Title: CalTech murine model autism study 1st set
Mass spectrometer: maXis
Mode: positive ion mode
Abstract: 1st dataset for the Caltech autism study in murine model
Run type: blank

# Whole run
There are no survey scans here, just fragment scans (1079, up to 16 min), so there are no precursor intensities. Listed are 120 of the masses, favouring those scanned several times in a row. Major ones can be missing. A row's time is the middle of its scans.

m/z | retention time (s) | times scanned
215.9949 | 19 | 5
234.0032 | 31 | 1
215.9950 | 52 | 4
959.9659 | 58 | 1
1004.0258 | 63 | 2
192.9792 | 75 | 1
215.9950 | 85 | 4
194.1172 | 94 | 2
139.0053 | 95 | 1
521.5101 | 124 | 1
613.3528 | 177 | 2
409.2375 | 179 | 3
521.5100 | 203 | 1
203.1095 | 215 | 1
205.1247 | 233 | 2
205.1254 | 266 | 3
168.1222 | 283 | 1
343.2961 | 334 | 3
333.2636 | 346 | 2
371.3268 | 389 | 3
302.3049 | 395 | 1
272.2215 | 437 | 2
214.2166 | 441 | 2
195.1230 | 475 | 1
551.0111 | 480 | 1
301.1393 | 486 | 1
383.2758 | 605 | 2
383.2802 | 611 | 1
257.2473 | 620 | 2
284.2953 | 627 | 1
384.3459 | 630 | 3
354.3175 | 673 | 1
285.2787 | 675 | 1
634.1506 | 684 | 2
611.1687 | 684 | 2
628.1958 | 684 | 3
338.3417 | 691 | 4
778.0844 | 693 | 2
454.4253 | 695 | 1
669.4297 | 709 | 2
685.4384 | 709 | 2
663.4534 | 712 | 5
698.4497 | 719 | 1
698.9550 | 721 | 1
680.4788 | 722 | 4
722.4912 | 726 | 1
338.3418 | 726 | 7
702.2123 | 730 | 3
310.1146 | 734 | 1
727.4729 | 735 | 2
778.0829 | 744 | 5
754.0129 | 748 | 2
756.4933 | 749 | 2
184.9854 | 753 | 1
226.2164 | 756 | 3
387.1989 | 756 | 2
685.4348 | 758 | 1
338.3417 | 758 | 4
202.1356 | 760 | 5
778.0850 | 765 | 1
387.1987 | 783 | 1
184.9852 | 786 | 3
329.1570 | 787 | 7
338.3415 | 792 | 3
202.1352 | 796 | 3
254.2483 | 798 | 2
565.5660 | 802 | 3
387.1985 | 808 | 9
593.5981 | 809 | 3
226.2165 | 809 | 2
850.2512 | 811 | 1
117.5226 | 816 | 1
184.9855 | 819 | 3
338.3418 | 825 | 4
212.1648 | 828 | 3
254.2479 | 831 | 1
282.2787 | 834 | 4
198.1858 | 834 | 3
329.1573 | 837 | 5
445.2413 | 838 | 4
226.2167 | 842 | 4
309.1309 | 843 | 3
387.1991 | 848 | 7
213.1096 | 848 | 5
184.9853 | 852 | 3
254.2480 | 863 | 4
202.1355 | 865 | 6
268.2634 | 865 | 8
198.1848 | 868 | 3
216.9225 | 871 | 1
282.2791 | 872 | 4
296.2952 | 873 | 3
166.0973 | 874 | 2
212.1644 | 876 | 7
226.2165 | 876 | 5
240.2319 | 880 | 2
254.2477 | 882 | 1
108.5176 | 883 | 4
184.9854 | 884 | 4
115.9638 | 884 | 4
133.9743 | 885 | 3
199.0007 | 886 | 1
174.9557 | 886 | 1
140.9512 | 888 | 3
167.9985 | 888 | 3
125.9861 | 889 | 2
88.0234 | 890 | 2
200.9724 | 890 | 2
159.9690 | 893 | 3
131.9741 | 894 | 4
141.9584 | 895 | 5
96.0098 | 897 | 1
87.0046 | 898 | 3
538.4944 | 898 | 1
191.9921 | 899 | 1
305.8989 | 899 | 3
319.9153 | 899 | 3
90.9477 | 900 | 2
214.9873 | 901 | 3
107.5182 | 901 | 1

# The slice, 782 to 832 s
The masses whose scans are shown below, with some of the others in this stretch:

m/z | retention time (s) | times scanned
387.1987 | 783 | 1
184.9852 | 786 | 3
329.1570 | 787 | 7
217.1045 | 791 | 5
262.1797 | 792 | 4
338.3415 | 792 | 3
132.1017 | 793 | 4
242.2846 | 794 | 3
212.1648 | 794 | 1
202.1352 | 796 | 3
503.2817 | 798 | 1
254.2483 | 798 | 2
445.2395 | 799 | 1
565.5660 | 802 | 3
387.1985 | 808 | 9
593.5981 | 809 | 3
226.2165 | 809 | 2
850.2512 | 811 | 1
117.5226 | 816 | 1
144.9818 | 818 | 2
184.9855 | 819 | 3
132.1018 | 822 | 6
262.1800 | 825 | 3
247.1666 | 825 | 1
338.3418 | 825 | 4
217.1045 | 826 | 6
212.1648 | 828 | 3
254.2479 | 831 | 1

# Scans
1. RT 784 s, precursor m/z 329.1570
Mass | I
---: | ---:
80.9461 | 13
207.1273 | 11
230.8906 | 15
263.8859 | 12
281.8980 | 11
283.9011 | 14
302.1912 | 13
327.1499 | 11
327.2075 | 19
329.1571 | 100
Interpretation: No formula scored well. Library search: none.

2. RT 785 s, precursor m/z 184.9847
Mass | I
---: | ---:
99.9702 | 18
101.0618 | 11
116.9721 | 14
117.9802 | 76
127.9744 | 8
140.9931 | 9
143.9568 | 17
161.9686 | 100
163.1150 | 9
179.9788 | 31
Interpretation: Reads as inorganic or metal-containing ion.

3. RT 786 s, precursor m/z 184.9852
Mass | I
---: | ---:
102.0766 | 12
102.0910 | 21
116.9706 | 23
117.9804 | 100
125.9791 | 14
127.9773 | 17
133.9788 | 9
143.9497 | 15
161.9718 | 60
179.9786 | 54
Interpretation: Reads as inorganic or metal-containing ion.

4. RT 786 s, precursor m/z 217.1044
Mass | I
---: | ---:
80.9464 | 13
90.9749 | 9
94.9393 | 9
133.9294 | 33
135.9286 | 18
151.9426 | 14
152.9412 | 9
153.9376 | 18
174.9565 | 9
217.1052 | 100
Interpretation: Reads as inorganic or metal-containing ion. This scan alone may not settle the call.

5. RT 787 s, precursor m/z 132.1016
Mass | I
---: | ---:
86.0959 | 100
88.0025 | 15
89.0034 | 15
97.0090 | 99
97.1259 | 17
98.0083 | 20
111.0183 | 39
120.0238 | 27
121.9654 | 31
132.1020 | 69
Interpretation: Likely formula C6H13NO2 ([M+H]+, ion C6H14NO2+). Much of the strong signal is not assigned to this ion.

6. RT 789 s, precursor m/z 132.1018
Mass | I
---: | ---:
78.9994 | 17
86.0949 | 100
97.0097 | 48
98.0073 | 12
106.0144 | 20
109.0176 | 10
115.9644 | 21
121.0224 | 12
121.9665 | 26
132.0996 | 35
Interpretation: Composition C6H14NO2+; not identified further. This scan alone may not settle the call. Much of the strong signal is not assigned to this ion.

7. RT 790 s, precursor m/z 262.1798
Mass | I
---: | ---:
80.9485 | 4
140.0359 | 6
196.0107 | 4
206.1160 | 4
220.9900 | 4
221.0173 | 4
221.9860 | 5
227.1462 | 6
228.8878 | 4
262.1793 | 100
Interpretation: Best ion formula, uncertain: C16H24NO2+.

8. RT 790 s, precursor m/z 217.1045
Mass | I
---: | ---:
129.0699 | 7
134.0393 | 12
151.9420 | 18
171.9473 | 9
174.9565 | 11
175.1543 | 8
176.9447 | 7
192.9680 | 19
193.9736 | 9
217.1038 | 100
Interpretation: Reads as inorganic or metal-containing ion. This scan alone may not settle the call.

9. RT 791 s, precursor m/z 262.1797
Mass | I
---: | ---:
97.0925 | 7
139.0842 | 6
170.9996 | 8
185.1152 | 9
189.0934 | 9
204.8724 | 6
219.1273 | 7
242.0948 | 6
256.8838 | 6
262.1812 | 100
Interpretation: Best ion formula, uncertain: C16H24NO2+. This scan alone may not settle the call.

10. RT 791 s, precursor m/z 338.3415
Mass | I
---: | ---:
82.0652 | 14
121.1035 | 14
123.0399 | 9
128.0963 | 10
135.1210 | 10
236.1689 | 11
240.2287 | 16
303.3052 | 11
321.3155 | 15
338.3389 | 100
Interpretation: Best ion formula, uncertain: C22H44NO+.

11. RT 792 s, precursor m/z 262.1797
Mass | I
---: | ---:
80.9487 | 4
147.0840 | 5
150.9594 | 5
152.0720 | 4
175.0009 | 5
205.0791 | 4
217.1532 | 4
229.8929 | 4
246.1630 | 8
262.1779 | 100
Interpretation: Best ion formula, uncertain: C16H24NO2+.

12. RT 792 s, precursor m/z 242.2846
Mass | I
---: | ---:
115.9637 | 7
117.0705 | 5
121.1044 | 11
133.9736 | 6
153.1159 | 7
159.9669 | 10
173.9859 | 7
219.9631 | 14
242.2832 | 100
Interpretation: Best ion formula, uncertain: C16H36N+.

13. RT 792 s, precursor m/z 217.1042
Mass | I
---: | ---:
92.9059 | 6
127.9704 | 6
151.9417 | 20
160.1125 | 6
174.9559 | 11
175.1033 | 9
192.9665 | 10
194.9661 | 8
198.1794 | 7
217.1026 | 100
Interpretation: Reads as inorganic or metal-containing ion. This scan alone may not settle the call.

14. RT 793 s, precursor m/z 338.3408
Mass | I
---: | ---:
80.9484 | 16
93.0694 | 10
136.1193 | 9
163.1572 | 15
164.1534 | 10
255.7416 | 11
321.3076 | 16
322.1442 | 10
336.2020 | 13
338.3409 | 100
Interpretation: Best ion formula, uncertain: C22H44NO+.

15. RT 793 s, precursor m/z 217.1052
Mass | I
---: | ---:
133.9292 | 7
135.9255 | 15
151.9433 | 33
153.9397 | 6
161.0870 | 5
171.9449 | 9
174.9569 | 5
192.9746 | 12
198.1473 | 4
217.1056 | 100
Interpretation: Reads as inorganic or metal-containing ion.

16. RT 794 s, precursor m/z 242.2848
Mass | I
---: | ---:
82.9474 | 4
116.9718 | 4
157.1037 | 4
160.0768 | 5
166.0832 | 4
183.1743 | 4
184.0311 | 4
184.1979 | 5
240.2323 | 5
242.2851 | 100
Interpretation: Best ion formula, uncertain: C16H36N+.

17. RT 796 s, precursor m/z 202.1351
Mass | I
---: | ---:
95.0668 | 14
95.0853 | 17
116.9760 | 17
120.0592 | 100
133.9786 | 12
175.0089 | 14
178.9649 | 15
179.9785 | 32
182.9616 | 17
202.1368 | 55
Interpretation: No formula scored well. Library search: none.

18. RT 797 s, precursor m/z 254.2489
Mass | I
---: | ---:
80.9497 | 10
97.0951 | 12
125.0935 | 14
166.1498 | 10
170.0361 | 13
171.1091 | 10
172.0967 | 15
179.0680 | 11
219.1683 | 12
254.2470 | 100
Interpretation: Composition C16H32NO+; not identified further. This scan alone may not settle the call.

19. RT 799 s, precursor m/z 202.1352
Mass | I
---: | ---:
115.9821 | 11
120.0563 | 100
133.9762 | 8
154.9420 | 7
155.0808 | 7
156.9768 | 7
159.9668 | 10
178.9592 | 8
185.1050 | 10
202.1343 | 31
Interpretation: Candidate ion formulas, none certain: C11H21ClN+, score 0.09. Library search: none.

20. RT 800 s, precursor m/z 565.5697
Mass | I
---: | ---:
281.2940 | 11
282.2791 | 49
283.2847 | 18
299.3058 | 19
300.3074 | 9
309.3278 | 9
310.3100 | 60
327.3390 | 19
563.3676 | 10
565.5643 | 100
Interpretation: Likely formula C36H72N2O2 ([M+H]+, ion C36H73N2O2+).
Peak assignments:
  281.2940 = C18H37N2+
  282.2791 = C18H36NO+
  299.3058 = C18H39N2O+
  310.3100 = C20H40NO+
  565.5643 = precursor
Chance of each structure for C36H72N2O2 [M+H]+:
  N-[2-(hexadecanoylamino)ethyl]octadecanamide, CCCCCCCCCCCCCCCCCC(=O)NCCNC(=O)CCCCCCCCCCCCCCC, p=0.50
  other, p=0.50

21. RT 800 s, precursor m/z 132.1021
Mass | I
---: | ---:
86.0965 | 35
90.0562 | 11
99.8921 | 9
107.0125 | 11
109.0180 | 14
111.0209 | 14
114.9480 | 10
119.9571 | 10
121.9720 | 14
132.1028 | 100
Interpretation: Likely formula C6H13NO2 ([M+H]+, ion C6H14NO2+).

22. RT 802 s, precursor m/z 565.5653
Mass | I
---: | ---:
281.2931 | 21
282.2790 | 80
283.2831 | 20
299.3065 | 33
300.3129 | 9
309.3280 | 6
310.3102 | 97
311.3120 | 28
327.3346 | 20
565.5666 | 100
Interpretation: Likely formula C36H72N2O2 ([M+H]+, ion C36H73N2O2+).
Peak assignments:
  281.2931 = C18H37N2+
  282.2790 = C18H36NO+
  299.3065 = C18H39N2O+
  310.3102 = C20H40NO+
  327.3346 = C20H43N2O+
  565.5666 = precursor
Chance of each structure for C36H72N2O2 [M+H]+:
  N-[2-(hexadecanoylamino)ethyl]octadecanamide, CCCCCCCCCCCCCCCCCC(=O)NCCNC(=O)CCCCCCCCCCCCCCC, p=0.51
  other, p=0.49

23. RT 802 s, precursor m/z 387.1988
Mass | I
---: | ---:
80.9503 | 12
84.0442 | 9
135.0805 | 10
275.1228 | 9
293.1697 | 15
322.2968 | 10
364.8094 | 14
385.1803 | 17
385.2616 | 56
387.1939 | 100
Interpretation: No formula scored well. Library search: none.

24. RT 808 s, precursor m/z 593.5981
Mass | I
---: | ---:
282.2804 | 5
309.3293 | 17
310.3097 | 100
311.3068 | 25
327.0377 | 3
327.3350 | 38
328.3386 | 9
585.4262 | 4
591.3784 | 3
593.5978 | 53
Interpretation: Likely formula C38H76N2O2 ([M+H]+, ion C38H77N2O2+). This scan alone may not settle the call.
Peak assignments:
  310.3097 = C20H40NO+
  311.3068 = C19H39N2O+
  327.3350 = C20H43N2O+
  593.5978 = precursor
Chance of each structure for C38H76N2O2 [M+H]+:
  CCCCCCCCCCCCCCCCCC(=O)NCCNC(=O)CCCCCCCCCCCCCCCCC, p=0.35
  CC(C)CCCCCCCCCCCCCCC(=O)NCCNC(=O)CCCCCCCCCCCCCCC(C)C, p=0.07
  other, p=0.58

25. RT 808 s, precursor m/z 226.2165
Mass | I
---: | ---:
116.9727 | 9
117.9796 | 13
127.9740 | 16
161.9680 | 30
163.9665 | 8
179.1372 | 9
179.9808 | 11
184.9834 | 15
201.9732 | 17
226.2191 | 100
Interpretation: No formula scored well. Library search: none.

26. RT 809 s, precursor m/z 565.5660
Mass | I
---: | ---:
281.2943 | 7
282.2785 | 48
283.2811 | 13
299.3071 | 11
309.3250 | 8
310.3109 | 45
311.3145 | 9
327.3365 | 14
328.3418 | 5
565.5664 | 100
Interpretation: Likely formula C36H72N2O2 ([M+H]+, ion C36H73N2O2+). Class: Fatty Acyls.
Peak assignments:
  281.2943 = C18H37N2+
  282.2785 = C18H36NO+
  309.3250 = C20H41N2+
  310.3109 = C20H40NO+
  327.3365 = C20H43N2O+
  565.5664 = precursor
Chance of each structure for C36H72N2O2 [M+H]+:
  N-[2-(hexadecanoylamino)ethyl]octadecanamide, CCCCCCCCCCCCCCCCCC(=O)NCCNC(=O)CCCCCCCCCCCCCCC, p=0.53
  other, p=0.47

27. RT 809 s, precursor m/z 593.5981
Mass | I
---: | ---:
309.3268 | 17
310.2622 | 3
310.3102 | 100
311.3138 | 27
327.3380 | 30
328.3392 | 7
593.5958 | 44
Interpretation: Likely CCCCCCCCCCCCCCCCCC(=O)NCCNC(=O)CCCCCCCCCCCCCCCCC or a close isomer (C38H76N2O2, [M+H]+). Class: Fatty Acyls.
Peak assignments:
  309.3268 = C20H41N2+
  310.3102 = C20H40NO+
  327.3380 = C20H43N2O+
  593.5958 = precursor

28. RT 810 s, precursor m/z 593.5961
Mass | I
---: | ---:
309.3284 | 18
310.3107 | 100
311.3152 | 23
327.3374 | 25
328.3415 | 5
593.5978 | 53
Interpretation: Likely CCCCCCCCCCCCCCCCCC(=O)NCCNC(=O)CCCCCCCCCCCCCCCCC or a close isomer (C38H76N2O2, [M+H]+). Class: Fatty Acyls.
Peak assignments:
  310.3107 = C20H40NO+
  327.3374 = C20H43N2O+

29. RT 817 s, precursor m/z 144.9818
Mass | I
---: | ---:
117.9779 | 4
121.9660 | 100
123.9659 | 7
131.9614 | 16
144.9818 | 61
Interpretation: Reads as inorganic or metal-containing ion.

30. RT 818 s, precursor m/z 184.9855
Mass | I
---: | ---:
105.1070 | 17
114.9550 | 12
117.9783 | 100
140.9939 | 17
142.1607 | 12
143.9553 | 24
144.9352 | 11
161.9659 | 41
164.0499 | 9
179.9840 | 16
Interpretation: Reads as inorganic or metal-containing ion.

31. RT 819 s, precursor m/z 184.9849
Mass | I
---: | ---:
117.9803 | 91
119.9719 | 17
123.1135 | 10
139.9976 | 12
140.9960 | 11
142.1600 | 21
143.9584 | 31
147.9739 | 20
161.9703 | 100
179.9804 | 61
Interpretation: Reads as inorganic or metal-containing ion.

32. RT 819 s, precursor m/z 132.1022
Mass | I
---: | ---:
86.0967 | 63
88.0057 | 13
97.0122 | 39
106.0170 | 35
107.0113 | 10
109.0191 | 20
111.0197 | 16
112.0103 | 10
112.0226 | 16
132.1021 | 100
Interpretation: Tentatively Leucine, CC(C)CC(N)C(=O)O or a related isomer (C6H13NO2, [M+H]+).

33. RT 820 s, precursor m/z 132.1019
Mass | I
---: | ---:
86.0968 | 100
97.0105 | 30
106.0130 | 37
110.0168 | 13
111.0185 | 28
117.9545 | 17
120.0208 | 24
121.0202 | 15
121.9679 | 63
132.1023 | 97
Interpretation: Likely formula C6H13NO2 ([M+H]+, ion C6H14NO2+). Much of the strong signal is not assigned to this ion.

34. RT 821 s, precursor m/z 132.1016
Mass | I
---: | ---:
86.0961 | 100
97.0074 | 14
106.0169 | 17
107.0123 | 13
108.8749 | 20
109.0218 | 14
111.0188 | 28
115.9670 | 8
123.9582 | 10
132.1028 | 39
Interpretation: Composition C6H14NO2+; not identified further. This scan alone may not settle the call.

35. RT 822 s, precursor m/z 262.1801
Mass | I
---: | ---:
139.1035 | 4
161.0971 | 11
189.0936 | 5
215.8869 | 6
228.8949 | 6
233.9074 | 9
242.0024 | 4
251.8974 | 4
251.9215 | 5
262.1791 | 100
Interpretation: Best ion formula, uncertain: C16H24NO2+.

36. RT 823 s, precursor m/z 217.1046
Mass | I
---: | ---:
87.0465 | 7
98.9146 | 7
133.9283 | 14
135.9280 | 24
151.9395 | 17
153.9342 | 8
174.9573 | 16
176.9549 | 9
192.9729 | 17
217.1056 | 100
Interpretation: Reads as inorganic or metal-containing ion. This scan alone may not settle the call.

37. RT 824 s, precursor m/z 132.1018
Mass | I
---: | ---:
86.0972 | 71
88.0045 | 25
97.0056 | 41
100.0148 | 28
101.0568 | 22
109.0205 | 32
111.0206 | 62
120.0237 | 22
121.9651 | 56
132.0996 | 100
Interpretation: Precursor loses CH2O2 to 86.0972. No formula scored well. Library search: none.

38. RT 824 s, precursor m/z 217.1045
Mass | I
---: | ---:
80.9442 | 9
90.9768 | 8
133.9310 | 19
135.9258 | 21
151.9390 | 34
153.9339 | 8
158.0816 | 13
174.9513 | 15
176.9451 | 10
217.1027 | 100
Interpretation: Reads as inorganic or metal-containing ion. This scan alone may not settle the call.

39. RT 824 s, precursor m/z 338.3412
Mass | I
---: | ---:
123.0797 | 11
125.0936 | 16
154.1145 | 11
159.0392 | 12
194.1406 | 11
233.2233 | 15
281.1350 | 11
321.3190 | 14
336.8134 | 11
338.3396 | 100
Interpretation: Best ion formula, uncertain: C22H44NO+. This scan alone may not settle the call.

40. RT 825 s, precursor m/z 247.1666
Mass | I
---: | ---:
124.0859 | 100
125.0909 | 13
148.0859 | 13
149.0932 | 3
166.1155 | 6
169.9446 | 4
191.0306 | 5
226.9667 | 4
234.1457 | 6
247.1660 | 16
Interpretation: Best ion formula, uncertain: C12H19N6+. This scan alone may not settle the call.
Peak assignments:
  124.0859 = C6H10N3+
  148.0859 = C8H10N3+ (loss of C4H9N3)
  247.1660 = precursor

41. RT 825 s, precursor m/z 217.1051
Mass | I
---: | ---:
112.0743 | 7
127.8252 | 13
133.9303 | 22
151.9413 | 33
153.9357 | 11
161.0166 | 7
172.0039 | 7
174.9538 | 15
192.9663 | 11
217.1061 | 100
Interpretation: Reads as inorganic or metal-containing ion. This scan alone may not settle the call.

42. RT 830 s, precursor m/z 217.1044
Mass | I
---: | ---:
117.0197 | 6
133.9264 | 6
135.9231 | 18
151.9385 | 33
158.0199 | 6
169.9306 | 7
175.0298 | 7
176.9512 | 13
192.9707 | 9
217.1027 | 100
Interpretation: Reads as inorganic or metal-containing ion. This scan alone may not settle the call.

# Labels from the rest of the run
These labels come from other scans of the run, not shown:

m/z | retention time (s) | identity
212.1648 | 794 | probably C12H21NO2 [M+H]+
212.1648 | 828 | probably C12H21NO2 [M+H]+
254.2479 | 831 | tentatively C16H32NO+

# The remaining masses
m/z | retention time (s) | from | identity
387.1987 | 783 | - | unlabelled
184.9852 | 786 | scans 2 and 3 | probably an inorganic or metal-containing ion
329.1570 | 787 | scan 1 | unlabelled
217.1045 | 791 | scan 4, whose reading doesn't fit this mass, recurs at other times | unlabelled (perhaps background, or a peak's tail)
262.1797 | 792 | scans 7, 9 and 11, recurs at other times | tentatively C16H24NO2+ (perhaps background, or a peak's tail)
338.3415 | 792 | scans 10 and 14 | tentatively C22H44NO+
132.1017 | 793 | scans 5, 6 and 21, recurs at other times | probably C6H13NO2 [M+H]+ (the spectrum may be mixed) (perhaps background, or a peak's tail)
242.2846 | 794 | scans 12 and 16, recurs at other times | tentatively C16H36N+ (perhaps background, or a peak's tail)
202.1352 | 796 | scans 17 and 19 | unlabelled
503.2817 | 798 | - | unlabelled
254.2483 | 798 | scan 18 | probably C16H32NO+
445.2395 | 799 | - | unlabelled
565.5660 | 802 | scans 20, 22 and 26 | probably C36H72N2O2 [M+H]+
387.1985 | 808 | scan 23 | unlabelled
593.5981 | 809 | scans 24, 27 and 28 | likely CCCCCCCCCCCCCCCCCC(=O)NCCNC(=O)CCCCCCCCCCCCCCCCC or an isomer, C38H76N2O2 [M+H]+, usually a lab contaminant
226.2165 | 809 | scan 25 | unlabelled
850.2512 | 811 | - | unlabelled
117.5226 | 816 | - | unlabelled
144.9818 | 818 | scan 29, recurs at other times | probably an inorganic or metal-containing ion (perhaps background, or a peak's tail)
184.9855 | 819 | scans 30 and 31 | probably an inorganic or metal-containing ion
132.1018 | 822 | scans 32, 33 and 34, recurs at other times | tentatively Leucine or an isomer, C6H13NO2 [M+H]+ (perhaps background, or a peak's tail)
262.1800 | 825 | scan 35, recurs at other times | tentatively C16H24NO2+ (perhaps background, or a peak's tail)
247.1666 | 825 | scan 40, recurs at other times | tentatively C12H19N6+ (perhaps background, or a peak's tail)
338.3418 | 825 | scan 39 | tentatively C22H44NO+
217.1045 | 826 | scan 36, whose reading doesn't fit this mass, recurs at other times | unlabelled (perhaps background, or a peak's tail)